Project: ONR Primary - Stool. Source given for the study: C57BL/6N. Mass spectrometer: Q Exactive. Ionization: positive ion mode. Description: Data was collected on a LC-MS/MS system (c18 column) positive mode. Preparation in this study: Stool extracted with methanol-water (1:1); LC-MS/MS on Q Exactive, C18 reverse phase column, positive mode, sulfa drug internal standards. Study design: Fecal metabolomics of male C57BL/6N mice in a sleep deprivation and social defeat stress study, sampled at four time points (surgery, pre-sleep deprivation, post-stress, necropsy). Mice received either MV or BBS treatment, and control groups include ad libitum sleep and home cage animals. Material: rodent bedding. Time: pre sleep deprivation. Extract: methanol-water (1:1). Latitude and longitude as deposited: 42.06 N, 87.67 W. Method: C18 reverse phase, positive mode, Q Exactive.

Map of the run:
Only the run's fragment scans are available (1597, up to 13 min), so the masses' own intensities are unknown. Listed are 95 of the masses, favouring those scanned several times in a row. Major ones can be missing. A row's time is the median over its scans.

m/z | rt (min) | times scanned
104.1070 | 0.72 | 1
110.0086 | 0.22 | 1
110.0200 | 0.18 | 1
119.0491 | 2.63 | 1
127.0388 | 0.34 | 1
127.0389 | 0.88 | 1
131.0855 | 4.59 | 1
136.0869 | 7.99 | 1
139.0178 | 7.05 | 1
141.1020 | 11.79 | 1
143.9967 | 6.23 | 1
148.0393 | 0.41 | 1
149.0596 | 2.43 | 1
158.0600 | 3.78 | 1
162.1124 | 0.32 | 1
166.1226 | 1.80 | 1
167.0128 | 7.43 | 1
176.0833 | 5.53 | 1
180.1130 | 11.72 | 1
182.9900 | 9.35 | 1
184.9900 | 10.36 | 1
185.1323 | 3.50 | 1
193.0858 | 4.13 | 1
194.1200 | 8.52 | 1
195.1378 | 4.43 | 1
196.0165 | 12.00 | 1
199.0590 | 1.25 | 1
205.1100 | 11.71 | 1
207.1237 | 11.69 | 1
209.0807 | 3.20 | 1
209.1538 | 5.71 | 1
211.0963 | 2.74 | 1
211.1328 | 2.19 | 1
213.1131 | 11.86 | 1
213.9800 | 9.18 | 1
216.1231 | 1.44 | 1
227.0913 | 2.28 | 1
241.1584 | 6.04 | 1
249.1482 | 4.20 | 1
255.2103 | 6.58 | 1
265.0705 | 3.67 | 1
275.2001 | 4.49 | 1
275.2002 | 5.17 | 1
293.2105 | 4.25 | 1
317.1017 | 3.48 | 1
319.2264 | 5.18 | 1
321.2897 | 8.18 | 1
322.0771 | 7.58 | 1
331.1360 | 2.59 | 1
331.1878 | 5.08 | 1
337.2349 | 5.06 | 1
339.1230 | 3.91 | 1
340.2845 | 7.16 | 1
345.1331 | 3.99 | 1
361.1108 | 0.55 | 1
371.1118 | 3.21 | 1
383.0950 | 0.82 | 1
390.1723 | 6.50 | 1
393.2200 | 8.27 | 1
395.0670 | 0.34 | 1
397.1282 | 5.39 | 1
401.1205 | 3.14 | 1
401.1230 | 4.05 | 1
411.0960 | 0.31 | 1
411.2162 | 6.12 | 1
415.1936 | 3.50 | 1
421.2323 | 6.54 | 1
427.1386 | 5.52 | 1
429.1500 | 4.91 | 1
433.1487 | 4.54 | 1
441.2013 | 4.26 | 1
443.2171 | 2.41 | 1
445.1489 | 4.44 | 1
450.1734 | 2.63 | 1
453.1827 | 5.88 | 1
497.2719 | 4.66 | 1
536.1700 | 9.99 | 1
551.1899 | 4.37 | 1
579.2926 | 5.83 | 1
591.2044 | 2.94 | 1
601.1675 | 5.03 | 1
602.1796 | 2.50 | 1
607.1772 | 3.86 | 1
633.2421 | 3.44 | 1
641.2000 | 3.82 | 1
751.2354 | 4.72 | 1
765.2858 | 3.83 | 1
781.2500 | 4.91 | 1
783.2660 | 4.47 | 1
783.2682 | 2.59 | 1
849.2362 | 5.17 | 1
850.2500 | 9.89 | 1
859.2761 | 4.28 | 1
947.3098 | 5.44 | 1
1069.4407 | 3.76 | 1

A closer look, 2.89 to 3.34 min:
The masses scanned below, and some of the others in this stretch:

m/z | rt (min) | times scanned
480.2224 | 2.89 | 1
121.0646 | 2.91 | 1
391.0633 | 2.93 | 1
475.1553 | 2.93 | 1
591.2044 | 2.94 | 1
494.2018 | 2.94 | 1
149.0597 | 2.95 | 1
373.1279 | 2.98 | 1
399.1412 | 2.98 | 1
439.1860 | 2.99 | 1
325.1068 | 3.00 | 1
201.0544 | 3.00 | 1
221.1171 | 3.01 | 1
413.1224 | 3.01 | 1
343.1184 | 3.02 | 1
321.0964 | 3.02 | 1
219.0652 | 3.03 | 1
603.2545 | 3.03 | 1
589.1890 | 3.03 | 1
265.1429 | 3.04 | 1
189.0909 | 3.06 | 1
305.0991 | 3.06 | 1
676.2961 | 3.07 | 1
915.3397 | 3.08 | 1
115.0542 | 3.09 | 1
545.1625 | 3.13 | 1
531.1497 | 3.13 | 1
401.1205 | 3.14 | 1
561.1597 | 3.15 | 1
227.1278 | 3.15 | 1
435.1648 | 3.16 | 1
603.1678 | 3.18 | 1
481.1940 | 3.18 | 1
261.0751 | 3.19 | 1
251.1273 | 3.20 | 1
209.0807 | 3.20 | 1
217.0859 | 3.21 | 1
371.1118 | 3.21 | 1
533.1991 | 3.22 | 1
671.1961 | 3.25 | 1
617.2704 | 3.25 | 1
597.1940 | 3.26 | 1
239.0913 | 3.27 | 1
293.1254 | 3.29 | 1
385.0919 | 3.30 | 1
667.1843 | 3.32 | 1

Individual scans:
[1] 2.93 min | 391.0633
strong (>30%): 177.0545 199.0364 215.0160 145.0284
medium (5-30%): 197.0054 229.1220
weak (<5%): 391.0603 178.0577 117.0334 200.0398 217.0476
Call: Ion C16H16NaO10+, likely [M+Na]+ of C16H16O10; structure open. Confidence 0.99.
Chance of each structure for C16H16O10 [M+Na]+:
0.21 COc1cc(C=CC(=O)OC(=O)CC(O)(CC(=O)O)C(=O)O)ccc1O
0.09 COc1cc(C=CC(=O)OC(C(=O)O)C(CC(=O)O)C(=O)O)ccc1O (in silico)
0.70 something else
Peak formulas, by exact mass:
145.0284 C9H5O2+
177.0545 C10H9O3+
197.0054 C6H6NaO6+ loss of C10H10O4
199.0364 C10H8NaO3+ loss of C6H8O7
215.0160 C6H8NaO7+ loss of C10H8O3
391.0603 C16H16NaO10+ (precursor)

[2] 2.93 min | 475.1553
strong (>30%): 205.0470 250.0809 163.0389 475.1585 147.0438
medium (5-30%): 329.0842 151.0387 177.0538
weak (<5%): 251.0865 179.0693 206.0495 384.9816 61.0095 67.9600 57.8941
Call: Ion C22H28NaO10+, likely [M+Na]+ of C22H28O10; structure open. Confidence 0.88.
Peak formulas, by exact mass:
147.0438 C9H7O2+
151.0387 C8H7O3+
163.0389 C9H7O3+
177.0538 C10H9O3+
179.0693 C10H11O3+
205.0470 C9H10NaO4+
250.0809 C11H15NaO5+•
329.0842 C12H18NaO9+ loss of C10H10O
475.1585 C22H28NaO10+ (precursor)

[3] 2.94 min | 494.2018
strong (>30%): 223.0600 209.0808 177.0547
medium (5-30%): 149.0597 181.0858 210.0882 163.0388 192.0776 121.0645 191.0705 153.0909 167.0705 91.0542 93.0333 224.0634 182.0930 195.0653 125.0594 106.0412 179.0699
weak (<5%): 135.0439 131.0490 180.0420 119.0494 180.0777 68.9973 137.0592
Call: Ion C24H32NO10+, likely [M+NH4]+ of C24H28O10; structure open. Confidence 0.98.
Chance of each structure for C24H28O10 [M+NH4]+:
0.08 COc1cc(C(=O)C(COC(C)=O)Oc2c(OC)cc(C)cc2OC)cc(OC)c1OC(C)=O
0.04 COc1cc(C(OC(C)=O)C(C)Oc2c(OC)cc(C=CC(=O)O)cc2OC)cc(OC)c1O (in silico)
0.88 something else
Peak formulas, by exact mass:
91.0542 C7H7+
93.0333 C6H5O+
121.0645 C8H9O+
125.0594 C7H9O2+
131.0490 C9H7O+
135.0439 C8H7O2+
149.0597 C9H9O2+
153.0909 C9H13O2+
163.0388 C9H7O3+
167.0705 C9H11O3+
177.0547 C10H9O3+
179.0699 C10H11O3+
181.0858 C10H13O3+
191.0705 C11H11O3+
192.0776 C11H12O3+•
195.0653 C10H11O4+
209.0808 C11H13O4+
210.0882 C11H14O4+•
223.0600 C11H11O5+

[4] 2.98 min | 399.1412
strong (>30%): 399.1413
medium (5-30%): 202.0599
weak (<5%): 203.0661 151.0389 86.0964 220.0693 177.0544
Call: Ion C20H24NaO7+, likely [M+Na]+ of C20H24O7; structure open. Confidence 0.99.
Chance of each structure for C20H24O7 [M+Na]+:
0.20 COc1cc(C(O)C(CO)Oc2ccc(C=CCO)cc2OC)ccc1O
0.80 something else
Peak formulas, by exact mass:
202.0599 C10H11NaO3+•
399.1413 C20H24NaO7+ (precursor)

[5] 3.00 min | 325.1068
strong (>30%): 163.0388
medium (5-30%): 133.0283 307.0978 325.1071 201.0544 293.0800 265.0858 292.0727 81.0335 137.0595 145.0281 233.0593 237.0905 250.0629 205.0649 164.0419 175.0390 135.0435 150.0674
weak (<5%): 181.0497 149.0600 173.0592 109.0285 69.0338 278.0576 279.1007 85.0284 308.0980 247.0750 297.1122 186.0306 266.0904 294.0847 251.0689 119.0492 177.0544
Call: Composition C19H17O5+; not identified further. Confidence 0.99.
Peak formulas, by exact mass:
81.0335 C5H5O+
109.0285 C6H5O2+
133.0283 C8H5O2+ loss of C11H12O3
135.0435 C8H7O2+ loss of C11H10O3
137.0595 C8H9O2+ loss of C11H8O3
145.0281 C9H5O2+ loss of C10H12O3
149.0600 C9H9O2+ loss of C10H8O3
163.0388 C9H7O3+ loss of C10H10O2
173.0592 C11H9O2+ loss of C8H8O3
175.0390 C10H7O3+ loss of C9H10O2
181.0497 C9H9O4+ loss of C10H8O
201.0544 C12H9O3+ loss of C7H8O2
205.0649 C15H9O+ loss of C4H8O4
233.0593 C16H9O2+ loss of C3H8O3
237.0905 C16H13O2+ loss of C3H4O3
265.0858 C17H13O3+ loss of C2H4O2
292.0727 C18H12O4+•
293.0800 C18H13O4+ loss of CH4O
325.1071 C19H17O5+ (precursor)

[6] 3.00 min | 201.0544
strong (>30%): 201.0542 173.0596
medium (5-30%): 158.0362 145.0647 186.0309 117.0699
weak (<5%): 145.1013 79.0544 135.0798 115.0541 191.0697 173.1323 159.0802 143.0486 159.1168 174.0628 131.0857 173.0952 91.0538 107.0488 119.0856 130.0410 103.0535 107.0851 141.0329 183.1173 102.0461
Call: Composition C12H9O3+; not identified further. Confidence 1.00.
Peak formulas, by exact mass:
115.0541 C9H7+ loss of C3H2O3
117.0699 C9H9+ loss of C3O3
143.0486 C10H7O+ loss of C2H2O2
145.0647 C10H9O+ loss of C2O2
158.0362 C10H6O2+•
173.0596 C11H9O2+ loss of CO
186.0309 C11H6O3+•
201.0542 C12H9O3+ (precursor)

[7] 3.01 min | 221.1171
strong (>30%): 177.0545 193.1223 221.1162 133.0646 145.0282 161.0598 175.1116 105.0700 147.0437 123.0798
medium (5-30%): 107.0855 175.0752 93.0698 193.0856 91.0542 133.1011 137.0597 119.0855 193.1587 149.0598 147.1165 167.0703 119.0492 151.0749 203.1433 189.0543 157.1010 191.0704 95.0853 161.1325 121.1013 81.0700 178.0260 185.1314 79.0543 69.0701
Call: Composition C13H17O3+; not identified further. Confidence 0.98.
Peak formulas, by exact mass:
69.0701 C5H9+ loss of C8H8O3
79.0543 C6H7+ loss of C7H10O3
81.0700 C6H9+ loss of C7H8O3
91.0542 C7H7+ loss of C6H10O3
93.0698 C7H9+ loss of C6H8O3
95.0853 C7H11+ loss of C6H6O3
105.0700 C8H9+ loss of C5H8O3
107.0855 C8H11+ loss of C5H6O3
119.0492 C8H7O+ loss of C5H10O2
119.0855 C9H11+ loss of C4H6O3
121.1013 C9H13+ loss of C4H4O3
123.0798 C8H11O+ loss of C5H6O2
133.0646 C9H9O+ loss of C4H8O2
133.1011 C10H13+ loss of C3H4O3
137.0597 C8H9O2+ loss of C5H8O
147.0437 C9H7O2+ loss of C4H10O
147.1165 C11H15+ loss of C2H2O3
149.0598 C9H9O2+ loss of C4H8O
151.0749 C9H11O2+ loss of C4H6O
157.1010 C12H13+ loss of CH2O2 + H2O
161.0598 C10H9O2+ loss of C3H8O
167.0703 C9H11O3+ loss of C4H6
175.0752 C11H11O2+ loss of C2H6O
175.1116 C12H15O+ loss of CH2O2
177.0545 C10H9O3+ loss of C3H8
191.0704 C11H11O3+ loss of C2H6
193.0856 C11H13O3+ loss of C2H4
193.1223 C12H17O2+ loss of CO
221.1162 C13H17O3+ (precursor)

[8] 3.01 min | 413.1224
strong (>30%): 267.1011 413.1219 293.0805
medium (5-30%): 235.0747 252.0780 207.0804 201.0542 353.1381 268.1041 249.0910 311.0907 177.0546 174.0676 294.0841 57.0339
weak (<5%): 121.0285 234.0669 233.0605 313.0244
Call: Level 4: C22H21O8+.
Peak formulas, by exact mass:
57.0339 C3H5O+
177.0546 C10H9O3+
201.0542 C12H9O3+
207.0804 C15H11O+
235.0747 C16H11O2+ loss of C6H10O6
249.0910 C17H13O2+ loss of C5H8O6
252.0780 C16H12O3+•
267.1011 C17H15O3+ loss of C5H6O5
293.0805 C18H13O4+ loss of C4H8O4
311.0907 C18H15O5+ loss of C4H6O3
413.1219 C22H21O8+ (precursor)

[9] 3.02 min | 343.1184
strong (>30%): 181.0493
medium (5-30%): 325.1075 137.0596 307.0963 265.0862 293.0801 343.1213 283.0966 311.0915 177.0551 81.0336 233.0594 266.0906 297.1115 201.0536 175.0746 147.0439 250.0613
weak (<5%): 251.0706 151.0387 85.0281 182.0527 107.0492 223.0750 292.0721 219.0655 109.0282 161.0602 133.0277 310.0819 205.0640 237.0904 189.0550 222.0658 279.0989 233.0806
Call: Ion C19H19O6+, likely [M+H]+ of C19H18O6; structure open. Confidence 0.76.
Peak formulas, by exact mass:
81.0336 C5H5O+
85.0281 C4H5O2+
107.0492 C7H7O+
137.0596 C8H9O2+
147.0439 C9H7O2+ loss of C10H12O4
151.0387 C8H7O3+ loss of C11H12O3
175.0746 C11H11O2+ loss of C8H8O4
177.0551 C10H9O3+ loss of C9H10O3
181.0493 C9H9O4+ loss of C10H10O2
201.0536 C12H9O3+ loss of C7H10O3
219.0655 C12H11O4+ loss of C7H8O2
223.0750 C15H11O2+ loss of C4H8O4
233.0594 C16H9O2+
251.0706 C16H11O3+ loss of C3H8O3
265.0862 C17H13O3+ loss of C2H6O3
283.0966 C17H15O4+ loss of C2H4O2
293.0801 C18H13O4+
297.1115 C18H17O4+ loss of CH2O2
307.0963 C19H15O4+ loss of 2 H2O
311.0915 C18H15O5+ loss of CH4O
325.1075 C19H17O5+ loss of H2O
343.1213 C19H19O6+ (precursor)

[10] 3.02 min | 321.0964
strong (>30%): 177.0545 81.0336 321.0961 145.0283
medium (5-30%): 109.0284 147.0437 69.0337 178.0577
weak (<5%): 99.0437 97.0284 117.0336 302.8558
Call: Composition C16H17O7+; not identified further. Confidence 0.94.
Peak formulas, by exact mass:
69.0337 C4H5O+
81.0336 C5H5O+
109.0284 C6H5O2+
145.0283 C9H5O2+ loss of C7H12O5
147.0437 C9H7O2+ loss of C7H10O5
177.0545 C10H9O3+ loss of C6H8O4
321.0961 C16H17O7+ (precursor)

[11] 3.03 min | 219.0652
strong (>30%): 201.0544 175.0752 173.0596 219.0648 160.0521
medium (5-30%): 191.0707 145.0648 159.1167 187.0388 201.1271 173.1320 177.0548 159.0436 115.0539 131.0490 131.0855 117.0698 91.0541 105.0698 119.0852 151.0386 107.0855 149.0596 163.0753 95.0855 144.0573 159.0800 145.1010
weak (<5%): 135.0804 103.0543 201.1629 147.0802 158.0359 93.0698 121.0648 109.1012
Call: Ion C12H11O4+, likely [M+H]+ of C12H10O4; structure open. Confidence 0.94.
Peak formulas, by exact mass:
91.0541 C7H7+ loss of C5H4O4
103.0543 C8H7+ loss of C4H4O4
105.0698 C8H9+ loss of C4H2O4
115.0539 C9H7+ loss of C3H4O4
117.0698 C9H9+ loss of C3H2O4
119.0852 C9H11+ loss of C3O4
131.0490 C9H7O+ loss of C3H4O3
131.0855 C10H11+ loss of C2O4
135.0804 C9H11O+ loss of C3O3
145.0648 C10H9O+ loss of C2H2O3
147.0802 C10H11O+ loss of C2O3
149.0596 C9H9O2+ loss of C3H2O2
151.0386 C8H7O3+ loss of C4H4O
159.0436 C10H7O2+ loss of C2H4O2
160.0521 C10H8O2+•
163.0753 C10H11O2+ loss of C2O2
173.0596 C11H9O2+ loss of CH2O2
175.0752 C11H11O2+ loss of CO2
177.0548 C10H9O3+ loss of C2H2O
187.0388 C11H7O3+ loss of CH4O
191.0707 C11H11O3+ loss of CO
201.0544 C12H9O3+ loss of H2O
219.0648 C12H11O4+ (precursor)

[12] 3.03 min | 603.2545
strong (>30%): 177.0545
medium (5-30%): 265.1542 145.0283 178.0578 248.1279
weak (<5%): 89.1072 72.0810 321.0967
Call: Composition C30H39N2O11+; not identified further. Confidence 0.99.
Peak formulas, by exact mass:
145.0283 C9H5O2+
177.0545 C10H9O3+
248.1279 C14H18NO3+
265.1542 C14H21N2O3+

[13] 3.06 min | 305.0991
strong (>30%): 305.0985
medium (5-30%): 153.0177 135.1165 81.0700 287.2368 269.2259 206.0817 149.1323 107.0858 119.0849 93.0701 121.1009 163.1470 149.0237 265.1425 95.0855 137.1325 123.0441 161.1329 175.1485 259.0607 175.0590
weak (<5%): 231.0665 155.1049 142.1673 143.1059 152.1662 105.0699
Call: Best ion formula, uncertain: C14H18NaO6+. Confidence 0.53.
Chance of each structure for C14H18O6 [M+Na]+:
0.39 diethyl 2,5-dioxobicyclo[2.2.2]octane-1,4-dicarboxylate, CCOC(=O)C12CCC(C(=O)OCC)(CC1=O)C(=O)C2
0.61 something else
Peak formulas, by exact mass:
81.0700 C6H9+
93.0701 C7H9+
95.0855 C7H11+
105.0699 C8H9+
107.0858 C8H11+ loss of C6H7NaO6
119.0849 C9H11+ loss of C5H7NaO6
121.1009 C9H13+ loss of C5H5NaO6
123.0441 C7H7O2+ loss of C7H11NaO4
135.1165 C10H15+ loss of C4H3NaO6
137.1325 C10H17+ loss of C4HNaO6
143.1059 C8H15O2+ loss of C6H3NaO4
149.0237 C8H5O3+ loss of C6H13NaO3
149.1323 C11H17+ loss of C3HNaO6
153.0177 C7H5O4+ loss of C7H13NaO2
175.0590 C7H11O5+ loss of C7H7NaO
305.0985 C14H18NaO6+ (precursor)

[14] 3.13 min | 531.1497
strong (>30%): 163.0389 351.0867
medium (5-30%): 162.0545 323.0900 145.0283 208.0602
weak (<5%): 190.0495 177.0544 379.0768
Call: Ion C26H27O12+, likely [M+H]+ of C26H26O12; structure open. Confidence 0.71.
Peak formulas, by exact mass:
145.0283 C9H5O2+
163.0389 C9H7O3+
323.0900 C19H15O5+
351.0867 C20H15O6+ loss of C6H12O6

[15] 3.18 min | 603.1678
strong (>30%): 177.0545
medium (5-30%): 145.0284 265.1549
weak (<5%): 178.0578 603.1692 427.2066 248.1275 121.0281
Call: Best ion formula, uncertain: C27H32NaO14+. Confidence 0.72.
Peak formulas, by exact mass:
145.0284 C9H5O2+
177.0545 C10H9O3+
603.1692 C27H32NaO14+ (precursor)

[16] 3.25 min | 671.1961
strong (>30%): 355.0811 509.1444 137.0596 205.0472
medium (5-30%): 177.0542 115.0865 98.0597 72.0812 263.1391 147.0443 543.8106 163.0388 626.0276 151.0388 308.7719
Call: Mass differences fit C6H10O5 to 509.1444. Low-mass fragments fit 115.0865 C5H11N2O+, 98.0597 C5H8NO+, 72.0812 C4H10N+.

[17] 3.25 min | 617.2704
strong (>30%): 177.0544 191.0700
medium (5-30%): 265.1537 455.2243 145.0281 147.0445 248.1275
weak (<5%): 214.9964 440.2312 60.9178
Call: Formula candidates: C31H41N2O11+, score 0.26.

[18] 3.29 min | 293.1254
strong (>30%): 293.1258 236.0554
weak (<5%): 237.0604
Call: Likely Quinolactacin A, CCC(C)C1N=C(O)c2c1n(C)c1ccccc1c2=O (C16H18N2O2, [M+Na]+). Confidence 0.74.
Chance of each structure for C16H18N2O2 [M+Na]+:
0.74 Quinolactacin A, CCC(C)C1N=C(O)c2c1n(C)c1ccccc1c2=O
0.04 Quinolactacin E, CC(C)CC1NC(=O)c2c1n(C)c1ccccc1c2=O
0.22 something else
Peak formulas, by exact mass:
236.0554 C12H9N2NaO2+•
293.1258 C16H18N2NaO2+ (precursor)

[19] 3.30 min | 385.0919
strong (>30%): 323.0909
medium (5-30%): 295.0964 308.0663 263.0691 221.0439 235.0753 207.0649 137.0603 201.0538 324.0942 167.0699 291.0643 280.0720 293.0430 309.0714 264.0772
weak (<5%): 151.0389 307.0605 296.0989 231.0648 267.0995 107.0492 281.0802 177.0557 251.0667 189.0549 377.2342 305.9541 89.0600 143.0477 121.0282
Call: Ion C20H17O8+, likely [M+H]+ of C20H16O8; structure open. Confidence 0.88.
Peak formulas, by exact mass:
137.0603 C8H9O2+
151.0389 C8H7O3+
167.0699 C9H11O3+
201.0538 C12H9O3+ loss of C8H8O5
207.0649 C11H11O4+ loss of C9H6O4
221.0439 C11H9O5+ loss of C9H8O3
235.0753 C16H11O2+ loss of C4H6O6
263.0691 C17H11O3+ loss of C3H6O5
280.0720 C17H12O4+•
291.0643 C18H11O4+ loss of C2H6O4
295.0964 C18H15O4+ loss of C2H2O4
323.0909 C19H15O5+ loss of CH2O3

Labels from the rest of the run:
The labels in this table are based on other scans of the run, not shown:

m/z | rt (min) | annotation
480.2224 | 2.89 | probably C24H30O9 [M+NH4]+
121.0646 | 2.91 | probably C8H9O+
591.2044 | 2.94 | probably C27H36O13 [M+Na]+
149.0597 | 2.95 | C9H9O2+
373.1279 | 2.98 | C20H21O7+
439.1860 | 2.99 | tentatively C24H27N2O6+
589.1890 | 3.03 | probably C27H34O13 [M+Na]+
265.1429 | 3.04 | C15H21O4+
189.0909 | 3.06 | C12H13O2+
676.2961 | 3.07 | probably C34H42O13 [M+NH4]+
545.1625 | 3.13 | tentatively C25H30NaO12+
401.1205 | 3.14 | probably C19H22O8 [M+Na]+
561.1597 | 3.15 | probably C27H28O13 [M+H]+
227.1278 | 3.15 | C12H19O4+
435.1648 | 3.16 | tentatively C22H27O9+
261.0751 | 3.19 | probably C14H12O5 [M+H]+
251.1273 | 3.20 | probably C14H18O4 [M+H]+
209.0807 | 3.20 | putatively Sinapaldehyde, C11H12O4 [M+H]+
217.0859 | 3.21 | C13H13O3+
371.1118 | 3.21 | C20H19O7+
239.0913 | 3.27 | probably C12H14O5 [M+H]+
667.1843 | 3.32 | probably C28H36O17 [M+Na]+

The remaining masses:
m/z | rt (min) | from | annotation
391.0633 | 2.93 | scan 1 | probably C16H16O10 [M+Na]+
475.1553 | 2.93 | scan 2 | probably C22H28O10 [M+Na]+
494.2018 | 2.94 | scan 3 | probably C24H28O10 [M+NH4]+
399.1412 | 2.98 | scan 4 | probably C20H24O7 [M+Na]+
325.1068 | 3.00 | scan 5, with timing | probably [M+H-H2O]+ of the molecule that gives 343.1184 (C19H18O6)
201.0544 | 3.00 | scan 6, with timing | probably [M+H-H2O]+ of the molecule that gives 219.0652 (C12H10O4)
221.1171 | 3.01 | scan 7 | C13H17O3+
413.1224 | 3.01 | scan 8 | C22H21O8+
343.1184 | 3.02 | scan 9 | probably C19H18O6 [M+H]+
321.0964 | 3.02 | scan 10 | C16H17O7+
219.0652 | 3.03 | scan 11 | probably C12H10O4 [M+H]+
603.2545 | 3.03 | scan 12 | C30H39N2O11+
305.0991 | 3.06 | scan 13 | tentatively C14H18NaO6+
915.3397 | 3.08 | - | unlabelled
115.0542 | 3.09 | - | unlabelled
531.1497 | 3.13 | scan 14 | probably C26H26O12 [M+H]+
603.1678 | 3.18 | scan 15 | tentatively C27H32NaO14+
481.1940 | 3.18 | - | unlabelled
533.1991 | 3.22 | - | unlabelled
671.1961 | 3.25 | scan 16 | unlabelled
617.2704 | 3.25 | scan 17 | unlabelled
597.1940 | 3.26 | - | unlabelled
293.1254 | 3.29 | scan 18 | likely Quinolactacin A, C16H18N2O2 [M+Na]+
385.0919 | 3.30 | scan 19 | probably C20H16O8 [M+H]+

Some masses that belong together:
- At 3.02 min, 2 masses probably come from one molecule, C19H18O6: 343.1184 [M+H]+ and 325.1068 [M+H-H2O]+.
- At 3.03 min, 2 masses probably come from one molecule, C12H10O4: 219.0652 [M+H]+ and 201.0544 [M+H-H2O]+.